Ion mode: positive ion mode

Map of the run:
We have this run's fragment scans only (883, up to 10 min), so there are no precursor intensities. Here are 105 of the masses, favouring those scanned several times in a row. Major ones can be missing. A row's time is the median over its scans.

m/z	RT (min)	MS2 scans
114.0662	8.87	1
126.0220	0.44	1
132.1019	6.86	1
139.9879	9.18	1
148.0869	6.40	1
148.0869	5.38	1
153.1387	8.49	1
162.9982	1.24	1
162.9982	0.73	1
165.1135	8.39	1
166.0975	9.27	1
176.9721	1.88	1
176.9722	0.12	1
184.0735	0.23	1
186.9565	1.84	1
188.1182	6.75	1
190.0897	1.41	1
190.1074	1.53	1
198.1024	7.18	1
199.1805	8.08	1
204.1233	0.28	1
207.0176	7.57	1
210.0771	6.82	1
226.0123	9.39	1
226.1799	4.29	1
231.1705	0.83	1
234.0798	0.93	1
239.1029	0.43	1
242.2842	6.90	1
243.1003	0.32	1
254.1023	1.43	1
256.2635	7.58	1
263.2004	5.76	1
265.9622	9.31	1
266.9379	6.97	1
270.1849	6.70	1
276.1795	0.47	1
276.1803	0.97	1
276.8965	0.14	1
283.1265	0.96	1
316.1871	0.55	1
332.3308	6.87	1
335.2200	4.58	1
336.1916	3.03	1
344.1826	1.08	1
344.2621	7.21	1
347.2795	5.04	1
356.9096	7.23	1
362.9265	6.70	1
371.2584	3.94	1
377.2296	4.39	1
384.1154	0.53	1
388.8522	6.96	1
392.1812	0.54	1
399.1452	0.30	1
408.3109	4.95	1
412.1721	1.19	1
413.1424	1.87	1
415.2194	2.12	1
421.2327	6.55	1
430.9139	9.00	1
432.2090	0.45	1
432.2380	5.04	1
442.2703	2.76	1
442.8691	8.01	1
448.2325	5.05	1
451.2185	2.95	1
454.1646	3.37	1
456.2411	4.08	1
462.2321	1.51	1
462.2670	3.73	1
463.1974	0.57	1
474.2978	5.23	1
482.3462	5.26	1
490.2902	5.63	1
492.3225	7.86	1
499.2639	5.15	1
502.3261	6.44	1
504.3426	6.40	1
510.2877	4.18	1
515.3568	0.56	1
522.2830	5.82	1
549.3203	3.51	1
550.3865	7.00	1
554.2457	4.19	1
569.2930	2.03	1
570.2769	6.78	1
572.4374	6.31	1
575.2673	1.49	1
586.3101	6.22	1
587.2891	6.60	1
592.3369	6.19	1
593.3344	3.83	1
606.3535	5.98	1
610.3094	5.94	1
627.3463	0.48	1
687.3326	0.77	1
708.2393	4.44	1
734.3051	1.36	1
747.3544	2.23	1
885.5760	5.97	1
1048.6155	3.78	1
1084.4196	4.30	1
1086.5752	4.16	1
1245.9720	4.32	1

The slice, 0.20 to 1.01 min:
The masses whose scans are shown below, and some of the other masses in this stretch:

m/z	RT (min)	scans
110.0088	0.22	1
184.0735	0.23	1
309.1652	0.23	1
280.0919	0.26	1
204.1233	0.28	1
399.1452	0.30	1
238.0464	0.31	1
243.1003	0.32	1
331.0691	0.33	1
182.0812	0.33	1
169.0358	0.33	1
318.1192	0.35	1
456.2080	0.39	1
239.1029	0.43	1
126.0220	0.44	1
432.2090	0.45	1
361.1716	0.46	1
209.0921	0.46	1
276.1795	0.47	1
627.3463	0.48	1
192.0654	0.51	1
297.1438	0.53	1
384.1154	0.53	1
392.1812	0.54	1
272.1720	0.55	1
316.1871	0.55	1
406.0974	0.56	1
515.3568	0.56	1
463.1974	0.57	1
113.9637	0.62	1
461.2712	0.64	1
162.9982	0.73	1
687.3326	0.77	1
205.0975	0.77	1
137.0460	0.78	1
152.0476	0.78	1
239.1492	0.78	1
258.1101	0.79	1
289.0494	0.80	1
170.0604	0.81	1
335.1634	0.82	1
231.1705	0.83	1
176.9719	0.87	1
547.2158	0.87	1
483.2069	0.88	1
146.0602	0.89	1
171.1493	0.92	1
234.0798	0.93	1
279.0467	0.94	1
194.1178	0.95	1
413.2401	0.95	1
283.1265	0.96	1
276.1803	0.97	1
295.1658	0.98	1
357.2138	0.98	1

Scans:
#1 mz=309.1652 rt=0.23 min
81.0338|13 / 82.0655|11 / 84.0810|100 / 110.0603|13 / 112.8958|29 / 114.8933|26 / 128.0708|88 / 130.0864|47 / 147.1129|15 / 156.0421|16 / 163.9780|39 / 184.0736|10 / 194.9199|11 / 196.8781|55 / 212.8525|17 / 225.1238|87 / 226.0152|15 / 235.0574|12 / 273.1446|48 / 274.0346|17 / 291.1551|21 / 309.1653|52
Tentative: fructosyl-lysine (C12H24N2O7, [M+H]+), NC(CCCCNCC(=O)C(O)C(O)C(O)CO)C(=O)O, or a close isomer.
Fragment ions:
  81.0338 = C5H5O+
  82.0655 = C5H8N+
  84.0810 = C5H10N+
  110.0603 = C6H8NO+
  128.0708 = C6H10NO2+
  130.0864 = C6H12NO2+
  147.1129 = C6H15N2O2+
  225.1238 = C11H17N2O3+
  273.1446 = C12H21N2O5+
  291.1551 = C12H23N2O6+
  309.1653 = C12H25N2O7+ (precursor)

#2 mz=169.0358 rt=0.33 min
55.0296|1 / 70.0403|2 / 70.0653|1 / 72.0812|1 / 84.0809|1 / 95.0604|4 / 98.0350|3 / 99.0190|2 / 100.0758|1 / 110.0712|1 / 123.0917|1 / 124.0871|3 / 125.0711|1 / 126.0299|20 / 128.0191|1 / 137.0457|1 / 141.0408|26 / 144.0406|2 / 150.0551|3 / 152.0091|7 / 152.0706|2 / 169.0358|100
[M+H]+ of C5H4N4O3. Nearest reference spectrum Uric acid, O=c1[nH]c(=O)c2[nH]c(=O)[nH]c2[nH]1; the fit is partial, so an isomer is as likely.
Fragment ions:
  98.0350 = C3H4N3O+
  99.0190 = C3H3N2O2+
  126.0299 = C4H4N3O2+
  141.0408 = C4H5N4O2+
  169.0358 = C5H5N4O3+ (precursor)

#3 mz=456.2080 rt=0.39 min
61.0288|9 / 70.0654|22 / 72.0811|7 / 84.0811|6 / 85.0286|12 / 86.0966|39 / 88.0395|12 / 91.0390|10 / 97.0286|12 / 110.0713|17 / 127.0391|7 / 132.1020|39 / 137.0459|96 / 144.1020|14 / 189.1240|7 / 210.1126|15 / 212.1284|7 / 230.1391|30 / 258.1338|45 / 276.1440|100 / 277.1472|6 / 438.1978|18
Likely formula C18H33NO12 ([M+H]+, ion C18H34NO12+). (p = 0.96).
Ranked candidates for C18H33NO12 [M+H]+:
  CC(C)CC(NCC1(O)OC(CO)C(OC2OC(CO)C(O)C(O)C2O)C1O)C(=O)O, p=10%
  CC(C)CC(NCC1(O)OCC(O)C(OC2OC(CO)C(O)C(O)C2O)C1O)C(=O)O, p=8%
  not listed, p=82%
Fragment ions:
  61.0288 = C2H5O2+
  70.0654 = C4H8N+
  72.0811 = C4H10N+
  84.0811 = C5H10N+
  85.0286 = C4H5O2+
  86.0966 = C5H12N+
  88.0395 = C3H6NO2+
  91.0390 = C3H7O3+
  97.0286 = C5H5O2+
  127.0391 = C6H7O3+
  132.1020 = C6H14NO2+
  144.1020 = C7H14NO2+
  210.1126 = C11H16NO3+
  212.1284 = C11H18NO3+
  230.1391 = C11H20NO4+
  258.1338 = C12H20NO5+
  276.1440 = C12H22NO6+
  438.1978 = C18H32NO11+

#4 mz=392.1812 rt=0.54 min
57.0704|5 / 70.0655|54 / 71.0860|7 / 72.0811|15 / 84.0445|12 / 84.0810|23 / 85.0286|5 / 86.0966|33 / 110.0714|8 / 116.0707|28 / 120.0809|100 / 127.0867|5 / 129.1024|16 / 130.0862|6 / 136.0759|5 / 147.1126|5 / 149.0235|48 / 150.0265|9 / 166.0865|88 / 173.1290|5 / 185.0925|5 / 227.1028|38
Likely formula C19H25N3O6 ([M+H]+, ion C19H26N3O6+). (p = 0.98).
Ranked candidates for C19H25N3O6 [M+H]+:
  Glu-Phe-Pro, NC(CCC(=O)O)C(=O)NC(Cc1ccccc1)C(=O)N1CCCC1C(=O)O, p=10%
  not listed, p=90%
Fragment ions:
  57.0704 = C4H9+
  70.0655 = C4H8N+
  71.0860 = C5H11+
  72.0811 = C4H10N+
  84.0445 = C4H6NO+
  84.0810 = C5H10N+
  85.0286 = C4H5O2+
  86.0966 = C5H12N+
  110.0714 = C5H8N3+
  116.0707 = C5H10NO2+
  120.0809 = C8H10N+
  127.0867 = C6H11N2O+
  129.1024 = C6H13N2O+
  130.0862 = C6H12NO2+
  136.0759 = C8H10NO+
  147.1126 = C6H15N2O2+
  149.0235 = C8H5O3+
  166.0865 = C9H12NO2+
  173.1290 = C8H17N2O2+
  185.0925 = C8H13N2O3+
  227.1028 = C10H15N2O4+

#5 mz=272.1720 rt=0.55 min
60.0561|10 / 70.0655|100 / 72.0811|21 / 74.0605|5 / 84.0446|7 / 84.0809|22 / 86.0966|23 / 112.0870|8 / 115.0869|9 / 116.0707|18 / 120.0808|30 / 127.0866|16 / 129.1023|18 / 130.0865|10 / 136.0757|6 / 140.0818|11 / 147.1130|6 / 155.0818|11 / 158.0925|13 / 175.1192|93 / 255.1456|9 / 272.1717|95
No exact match. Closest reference: isoleucylarginine, CCC(C)C(N)C(=O)NC(CCCN=C(N)N)C(=O)O ([M+H]+ 288.2030), shifted by -16.0313 (-CH4). That gives C11H21N5O3 ([M+H]+). The scaffold is a hypothesis.
Fragment ions:
  70.0655 = C4H8N+
  72.0811 = C4H10N+
  84.0446 = C4H6NO+
  84.0809 = C5H10N+
  86.0966 = C5H12N+
  112.0870 = C5H10N3+
  115.0869 = C5H11N2O+
  116.0707 = C5H10NO2+
  120.0808 = C8H10N+
  127.0866 = C6H11N2O+
  129.1023 = C6H13N2O+
  130.0865 = C6H12NO2+
  140.0818 = C6H10N3O+
  147.1130 = C6H15N2O2+
  158.0925 = C6H12N3O2+
  175.1192 = C6H15N4O2+
  255.1456 = C11H19N4O3+
  272.1717 = C11H22N5O3+ (precursor)

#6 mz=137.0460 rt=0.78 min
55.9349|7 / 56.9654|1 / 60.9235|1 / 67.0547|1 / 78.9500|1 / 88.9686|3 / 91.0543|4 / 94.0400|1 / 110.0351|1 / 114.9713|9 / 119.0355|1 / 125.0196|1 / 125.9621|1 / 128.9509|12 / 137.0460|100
Tentative composition C5H5N4O+. This scan alone may not settle the call.

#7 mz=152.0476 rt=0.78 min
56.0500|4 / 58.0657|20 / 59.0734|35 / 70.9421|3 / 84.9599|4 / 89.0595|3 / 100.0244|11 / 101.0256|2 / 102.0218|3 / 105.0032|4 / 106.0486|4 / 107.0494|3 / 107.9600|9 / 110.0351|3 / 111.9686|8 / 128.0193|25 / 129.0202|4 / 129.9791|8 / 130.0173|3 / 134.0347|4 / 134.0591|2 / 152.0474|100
Low-mass fragments fit 110.0351 C4H4N3O+, 107.0494 C7H7O+, 89.0595 C4H9O2+, 58.0657 C3H8N+, 56.0500 C3H6N+. No confident formula. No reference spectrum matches.

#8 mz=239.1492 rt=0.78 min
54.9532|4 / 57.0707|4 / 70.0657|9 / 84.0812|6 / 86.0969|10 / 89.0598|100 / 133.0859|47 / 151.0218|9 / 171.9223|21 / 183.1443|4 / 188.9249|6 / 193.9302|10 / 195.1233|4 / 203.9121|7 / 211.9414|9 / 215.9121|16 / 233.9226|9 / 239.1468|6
Tentatively pentaethylene glycol, OCCOCCOCCOCCOCCO (C10H22O6, [M+H]+). (p = 0.60).
Ranked candidates for C10H22O6 [M+H]+:
  pentaethylene glycol, OCCOCCOCCOCCOCCO, p=60%
  4-[2-[2-(2-hydroxyethoxy)ethoxy]ethoxy]butane-1,3-diol, OCCOCCOCCOCC(O)CCO, p=3%
  not listed, p=37%
Fragment ions:
  57.0707 = C4H9+
  89.0598 = C4H9O2+
  133.0859 = C6H13O3+
  195.1233 = C8H19O5+
  239.1468 = C10H23O6+ (precursor)

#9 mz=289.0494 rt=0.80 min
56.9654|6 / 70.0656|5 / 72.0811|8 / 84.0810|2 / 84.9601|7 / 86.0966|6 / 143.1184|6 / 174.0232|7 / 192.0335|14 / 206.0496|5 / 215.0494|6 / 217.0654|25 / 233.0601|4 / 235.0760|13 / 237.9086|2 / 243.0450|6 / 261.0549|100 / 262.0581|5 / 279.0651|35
Losses from the precursor: CO to 261.0549. Low-mass fragments fit 86.0966 C5H12N+, 72.0811 C4H10N+. No confident formula. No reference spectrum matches.

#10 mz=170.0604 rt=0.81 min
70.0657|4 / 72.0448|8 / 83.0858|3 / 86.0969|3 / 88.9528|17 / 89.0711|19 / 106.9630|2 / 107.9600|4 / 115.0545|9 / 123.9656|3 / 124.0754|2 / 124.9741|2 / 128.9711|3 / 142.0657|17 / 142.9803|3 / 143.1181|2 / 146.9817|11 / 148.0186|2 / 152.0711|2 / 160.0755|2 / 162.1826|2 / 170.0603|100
Composition C11H8NO+; not identified further.

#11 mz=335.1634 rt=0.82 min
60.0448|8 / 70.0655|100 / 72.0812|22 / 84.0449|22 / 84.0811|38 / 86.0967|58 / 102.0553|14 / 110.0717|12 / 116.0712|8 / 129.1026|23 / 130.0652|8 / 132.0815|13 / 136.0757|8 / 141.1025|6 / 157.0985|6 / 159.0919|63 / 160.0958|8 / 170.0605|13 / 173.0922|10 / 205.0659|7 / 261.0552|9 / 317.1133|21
Tentative composition C13H24N3O7+. What was isolated is the M+1 isotope of that ion. (p = 0.56)

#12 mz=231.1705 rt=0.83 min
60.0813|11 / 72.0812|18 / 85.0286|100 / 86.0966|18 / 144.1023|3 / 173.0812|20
Likely formula C11H22N2O3 ([M+H]+, ion C11H23N2O3+). (p = 0.90).
Ranked candidates for C11H22N2O3 [M+H]+:
  H-Ile-Val-OH, CCC(C)C(N)C(=O)NC(C(=O)O)C(C)C, p=11%
  Leucylvaline, CC(C)CC(N)C(=O)NC(C(=O)O)C(C)C, p=5%
  not listed, p=84%
Fragment ions:
  60.0813 = C3H10N+
  72.0812 = C4H10N+
  85.0286 = C4H5O2+
  86.0966 = C5H12N+

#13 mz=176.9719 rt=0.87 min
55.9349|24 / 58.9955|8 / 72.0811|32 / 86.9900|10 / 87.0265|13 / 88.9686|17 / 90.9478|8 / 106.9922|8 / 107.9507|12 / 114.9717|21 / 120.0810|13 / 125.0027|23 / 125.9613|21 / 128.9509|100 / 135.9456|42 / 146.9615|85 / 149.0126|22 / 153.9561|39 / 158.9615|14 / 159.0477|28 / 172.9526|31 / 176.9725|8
Likely inorganic or metal-containing ion. (p = 0.80)

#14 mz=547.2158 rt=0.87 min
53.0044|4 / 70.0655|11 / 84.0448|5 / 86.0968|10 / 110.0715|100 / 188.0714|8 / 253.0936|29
Composition C24H31N6O9+; not identified further. This scan alone may not settle the call. (p = 0.94).
Fragment ions:
  70.0655 = C4H8N+
  84.0448 = C4H6NO+
  86.0968 = C5H12N+
  110.0715 = C5H8N3+
  188.0714 = C11H10NO2+
  253.0936 = C10H13N4O4+

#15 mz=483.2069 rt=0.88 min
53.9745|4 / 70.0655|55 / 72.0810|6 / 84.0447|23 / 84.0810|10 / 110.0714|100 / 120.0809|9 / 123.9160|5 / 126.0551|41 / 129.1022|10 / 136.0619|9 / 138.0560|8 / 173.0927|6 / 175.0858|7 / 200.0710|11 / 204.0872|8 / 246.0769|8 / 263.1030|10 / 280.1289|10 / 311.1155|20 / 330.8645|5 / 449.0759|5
Low-mass fragments fit 136.0619 C5H6N5+, 129.1022 C6H13N2O+, 126.0551 C6H8NO2+, 120.0809 C8H10N+, 110.0714 C5H8N3+, 84.0810 C5H10N+, 84.0447 C4H6NO+, 72.0810 C4H10N+, 70.0655 C4H8N+. No confident formula. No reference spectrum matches.

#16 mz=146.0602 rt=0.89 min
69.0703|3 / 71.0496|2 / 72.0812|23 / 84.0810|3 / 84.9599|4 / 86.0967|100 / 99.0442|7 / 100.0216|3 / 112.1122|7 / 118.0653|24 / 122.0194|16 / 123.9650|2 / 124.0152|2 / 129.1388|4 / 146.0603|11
Composition C9H8NO+; not identified further. Much of the strong signal is not assigned to this ion.

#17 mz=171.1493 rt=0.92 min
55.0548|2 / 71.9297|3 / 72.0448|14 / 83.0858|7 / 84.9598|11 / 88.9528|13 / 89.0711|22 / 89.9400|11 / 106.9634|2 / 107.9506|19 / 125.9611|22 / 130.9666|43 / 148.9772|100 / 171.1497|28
Tentative composition C9H19N2O+. Much of the strong signal is not assigned to this ion.

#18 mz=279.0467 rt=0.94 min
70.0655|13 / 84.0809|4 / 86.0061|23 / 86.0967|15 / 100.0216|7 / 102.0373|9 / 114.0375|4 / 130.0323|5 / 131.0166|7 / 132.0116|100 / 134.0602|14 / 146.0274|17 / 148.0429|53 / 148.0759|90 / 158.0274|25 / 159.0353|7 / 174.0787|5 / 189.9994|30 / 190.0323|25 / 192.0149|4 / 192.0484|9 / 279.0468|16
Likely formula C9H14N2O4S2 ([M+H]+, ion C9H15N2O4S2+). (p = 0.80).
Ranked candidates for C9H14N2O4S2 [M+H]+:
  O=C(O)C1CSC(CC2NC(C(=O)O)CS2)N1 (in silico), p=20%
  not listed, p=80%
Fragment ions:
  70.0655 = C4H8N+
  84.0809 = C5H10N+
  86.0061 = C3H4NS+
  86.0967 = C5H12N+
  100.0216 = C4H6NS+
  102.0373 = C4H8NS+
  114.0375 = C5H8NS+
  130.0323 = C5H8NOS+
  131.0166 = C5H7O2S+
  132.0116 = C4H6NO2S+
  134.0602 = C8H8NO+
  146.0274 = C5H8NO2S+
  148.0429 = C5H10NO2S+
  148.0759 = C9H10NO+
  158.0274 = C6H8NO2S+
  189.9994 = C6H8NO2S2+
  192.0149 = C6H10NO2S2+
  279.0468 = C9H15N2O4S2+ (precursor)

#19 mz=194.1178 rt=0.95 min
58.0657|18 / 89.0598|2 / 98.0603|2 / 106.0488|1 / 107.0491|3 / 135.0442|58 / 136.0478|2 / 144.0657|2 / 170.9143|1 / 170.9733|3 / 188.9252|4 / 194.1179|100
Tentatively (4-carboxyphenyl)methyl-trimethylazanium, C[N+](C)(C)Cc1ccc(C(=O)O)cc1 (C11H16NO2, [M]+). (p = 0.56).
Ranked candidates for C11H16NO2 [M]+:
  (4-carboxyphenyl)methyl-trimethylazanium, C[N+](C)(C)Cc1ccc(C(=O)O)cc1, p=56%
  (3-carboxyphenyl)methyl-trimethylazanium, C[N+](C)(C)Cc1cccc(C(=O)O)c1, p=6%
  not listed, p=38%
Fragment ions:
  58.0657 = C3H8N+
  107.0491 = C7H7O+
  135.0442 = C8H7O2+
  194.1179 = C11H16NO2+ (precursor)

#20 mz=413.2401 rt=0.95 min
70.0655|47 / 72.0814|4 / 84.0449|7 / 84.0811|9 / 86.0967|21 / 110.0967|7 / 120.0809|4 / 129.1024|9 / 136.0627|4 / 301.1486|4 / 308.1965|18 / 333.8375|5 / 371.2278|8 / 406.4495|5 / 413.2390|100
Tentative composition C19H33N4O6+. Another ion of the same compound would help confirm this. (p = 0.73).
Fragment ions:
  70.0655 = C4H8N+
  72.0814 = C4H10N+
  84.0449 = C4H6NO+
  84.0811 = C5H10N+
  86.0967 = C5H12N+
  110.0967 = C7H12N+
  120.0809 = C8H10N+
  129.1024 = C6H13N2O+
  308.1965 = C16H26N3O3+
  371.2278 = C17H31N4O5+
  413.2390 = C19H33N4O6+ (precursor)

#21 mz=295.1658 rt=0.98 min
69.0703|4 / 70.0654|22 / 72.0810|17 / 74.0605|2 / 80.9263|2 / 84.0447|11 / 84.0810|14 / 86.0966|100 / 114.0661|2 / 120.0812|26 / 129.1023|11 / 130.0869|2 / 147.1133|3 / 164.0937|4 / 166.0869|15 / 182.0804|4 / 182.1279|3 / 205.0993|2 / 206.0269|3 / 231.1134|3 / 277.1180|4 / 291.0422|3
Likely formula C15H22N2O4 ([M+H]+, ion C15H23N2O4+). (p = 0.97).
Ranked candidates for C15H22N2O4 [M+H]+:
  Ile-Tyr, CCC(C)C(N)C(=O)NC(Cc1ccc(O)cc1)C(=O)O, p=27%
  H-Leu-Tyr-OH, CC(C)CC(N)C(=O)NC(Cc1ccc(O)cc1)C(=O)O, p=11%
  not listed, p=62%
Fragment ions:
  70.0654 = C4H8N+
  72.0810 = C4H10N+
  84.0447 = C4H6NO+
  84.0810 = C5H10N+
  86.0966 = C5H12N+
  120.0812 = C8H10N+
  129.1023 = C6H13N2O+
  166.0869 = C9H12NO2+

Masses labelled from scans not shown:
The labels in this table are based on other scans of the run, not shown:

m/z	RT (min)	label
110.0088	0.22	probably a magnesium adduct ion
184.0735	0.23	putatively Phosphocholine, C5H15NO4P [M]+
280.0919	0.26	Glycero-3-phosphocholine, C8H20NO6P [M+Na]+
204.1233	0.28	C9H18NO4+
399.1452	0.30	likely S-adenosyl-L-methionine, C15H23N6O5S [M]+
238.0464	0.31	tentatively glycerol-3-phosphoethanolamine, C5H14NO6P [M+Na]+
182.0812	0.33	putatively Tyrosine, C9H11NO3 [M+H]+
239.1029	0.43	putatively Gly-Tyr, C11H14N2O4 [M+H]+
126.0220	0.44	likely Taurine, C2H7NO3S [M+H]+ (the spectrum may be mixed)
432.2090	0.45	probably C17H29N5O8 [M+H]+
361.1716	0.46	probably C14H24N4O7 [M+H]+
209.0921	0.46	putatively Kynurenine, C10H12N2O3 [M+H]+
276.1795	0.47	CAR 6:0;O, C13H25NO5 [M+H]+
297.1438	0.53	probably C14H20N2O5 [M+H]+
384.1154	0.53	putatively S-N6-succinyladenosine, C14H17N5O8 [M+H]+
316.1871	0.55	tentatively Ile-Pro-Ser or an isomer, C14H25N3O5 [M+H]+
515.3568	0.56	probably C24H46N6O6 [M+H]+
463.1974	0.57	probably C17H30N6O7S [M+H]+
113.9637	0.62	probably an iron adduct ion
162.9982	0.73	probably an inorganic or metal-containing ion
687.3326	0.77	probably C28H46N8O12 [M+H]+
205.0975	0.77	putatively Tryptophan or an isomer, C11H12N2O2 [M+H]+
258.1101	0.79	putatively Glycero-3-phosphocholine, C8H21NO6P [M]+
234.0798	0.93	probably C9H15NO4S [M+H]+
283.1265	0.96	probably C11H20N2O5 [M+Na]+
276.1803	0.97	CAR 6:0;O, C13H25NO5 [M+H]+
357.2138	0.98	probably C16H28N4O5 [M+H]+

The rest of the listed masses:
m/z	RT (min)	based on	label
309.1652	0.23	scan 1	tentatively fructosyl-lysine or an isomer, C12H24N2O7 [M+H]+
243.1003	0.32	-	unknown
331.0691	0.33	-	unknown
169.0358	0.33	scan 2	tentatively Uric acid or an isomer, C5H4N4O3 [M+H]+
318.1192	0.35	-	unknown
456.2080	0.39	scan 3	probably C18H33NO12 [M+H]+
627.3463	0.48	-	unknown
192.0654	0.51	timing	probably [M+H-NH3]+ of the molecule that gives 209.0921 (putatively Kynurenine)
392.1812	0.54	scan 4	probably C19H25N3O6 [M+H]+
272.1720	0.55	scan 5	probably C11H21N5O3 [M+H]+
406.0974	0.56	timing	probably [M+Na]+ of the molecule that gives 384.1154 (putatively S-N6-succinyladenosine)
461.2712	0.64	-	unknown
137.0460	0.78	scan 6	tentatively C5H5N4O+
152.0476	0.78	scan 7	unknown
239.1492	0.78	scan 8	tentatively pentaethylene glycol, C10H22O6 [M+H]+, usually a lab contaminant
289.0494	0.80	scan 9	unknown
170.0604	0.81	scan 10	probably C11H8NO+
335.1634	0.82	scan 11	perhaps an isotope peak of C13H24N3O7+
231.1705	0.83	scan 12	probably C11H22N2O3 [M+H]+
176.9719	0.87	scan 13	probably an inorganic or metal-containing ion
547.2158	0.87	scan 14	probably C24H31N6O9+
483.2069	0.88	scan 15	unknown
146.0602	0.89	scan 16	probably C9H8NO+ (the spectrum may be mixed)
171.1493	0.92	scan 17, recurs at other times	tentatively C9H19N2O+ (the spectrum may be mixed) (perhaps background, or a peak's tail)
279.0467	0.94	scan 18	probably C9H14N2O4S2 [M+H]+
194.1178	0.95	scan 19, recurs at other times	tentatively (4-carboxyphenyl)methyl-trimethylazanium, C11H16NO2 [M]+, usually a lab contaminant (perhaps background, or a peak's tail)
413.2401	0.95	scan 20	tentatively C19H33N4O6+
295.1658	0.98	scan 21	probably C15H22N2O4 [M+H]+

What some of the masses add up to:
- At 0.46 min, 2 masses probably come from one molecule, putatively Kynurenine (C10H12N2O3): 209.0921 [M+H]+ and 192.0654 [M+H-NH3]+.
- At 0.53 min, 2 masses probably come from one molecule, putatively S-N6-succinyladenosine (C14H17N5O8): 384.1154 [M+H]+ and 406.0974 [M+Na]+.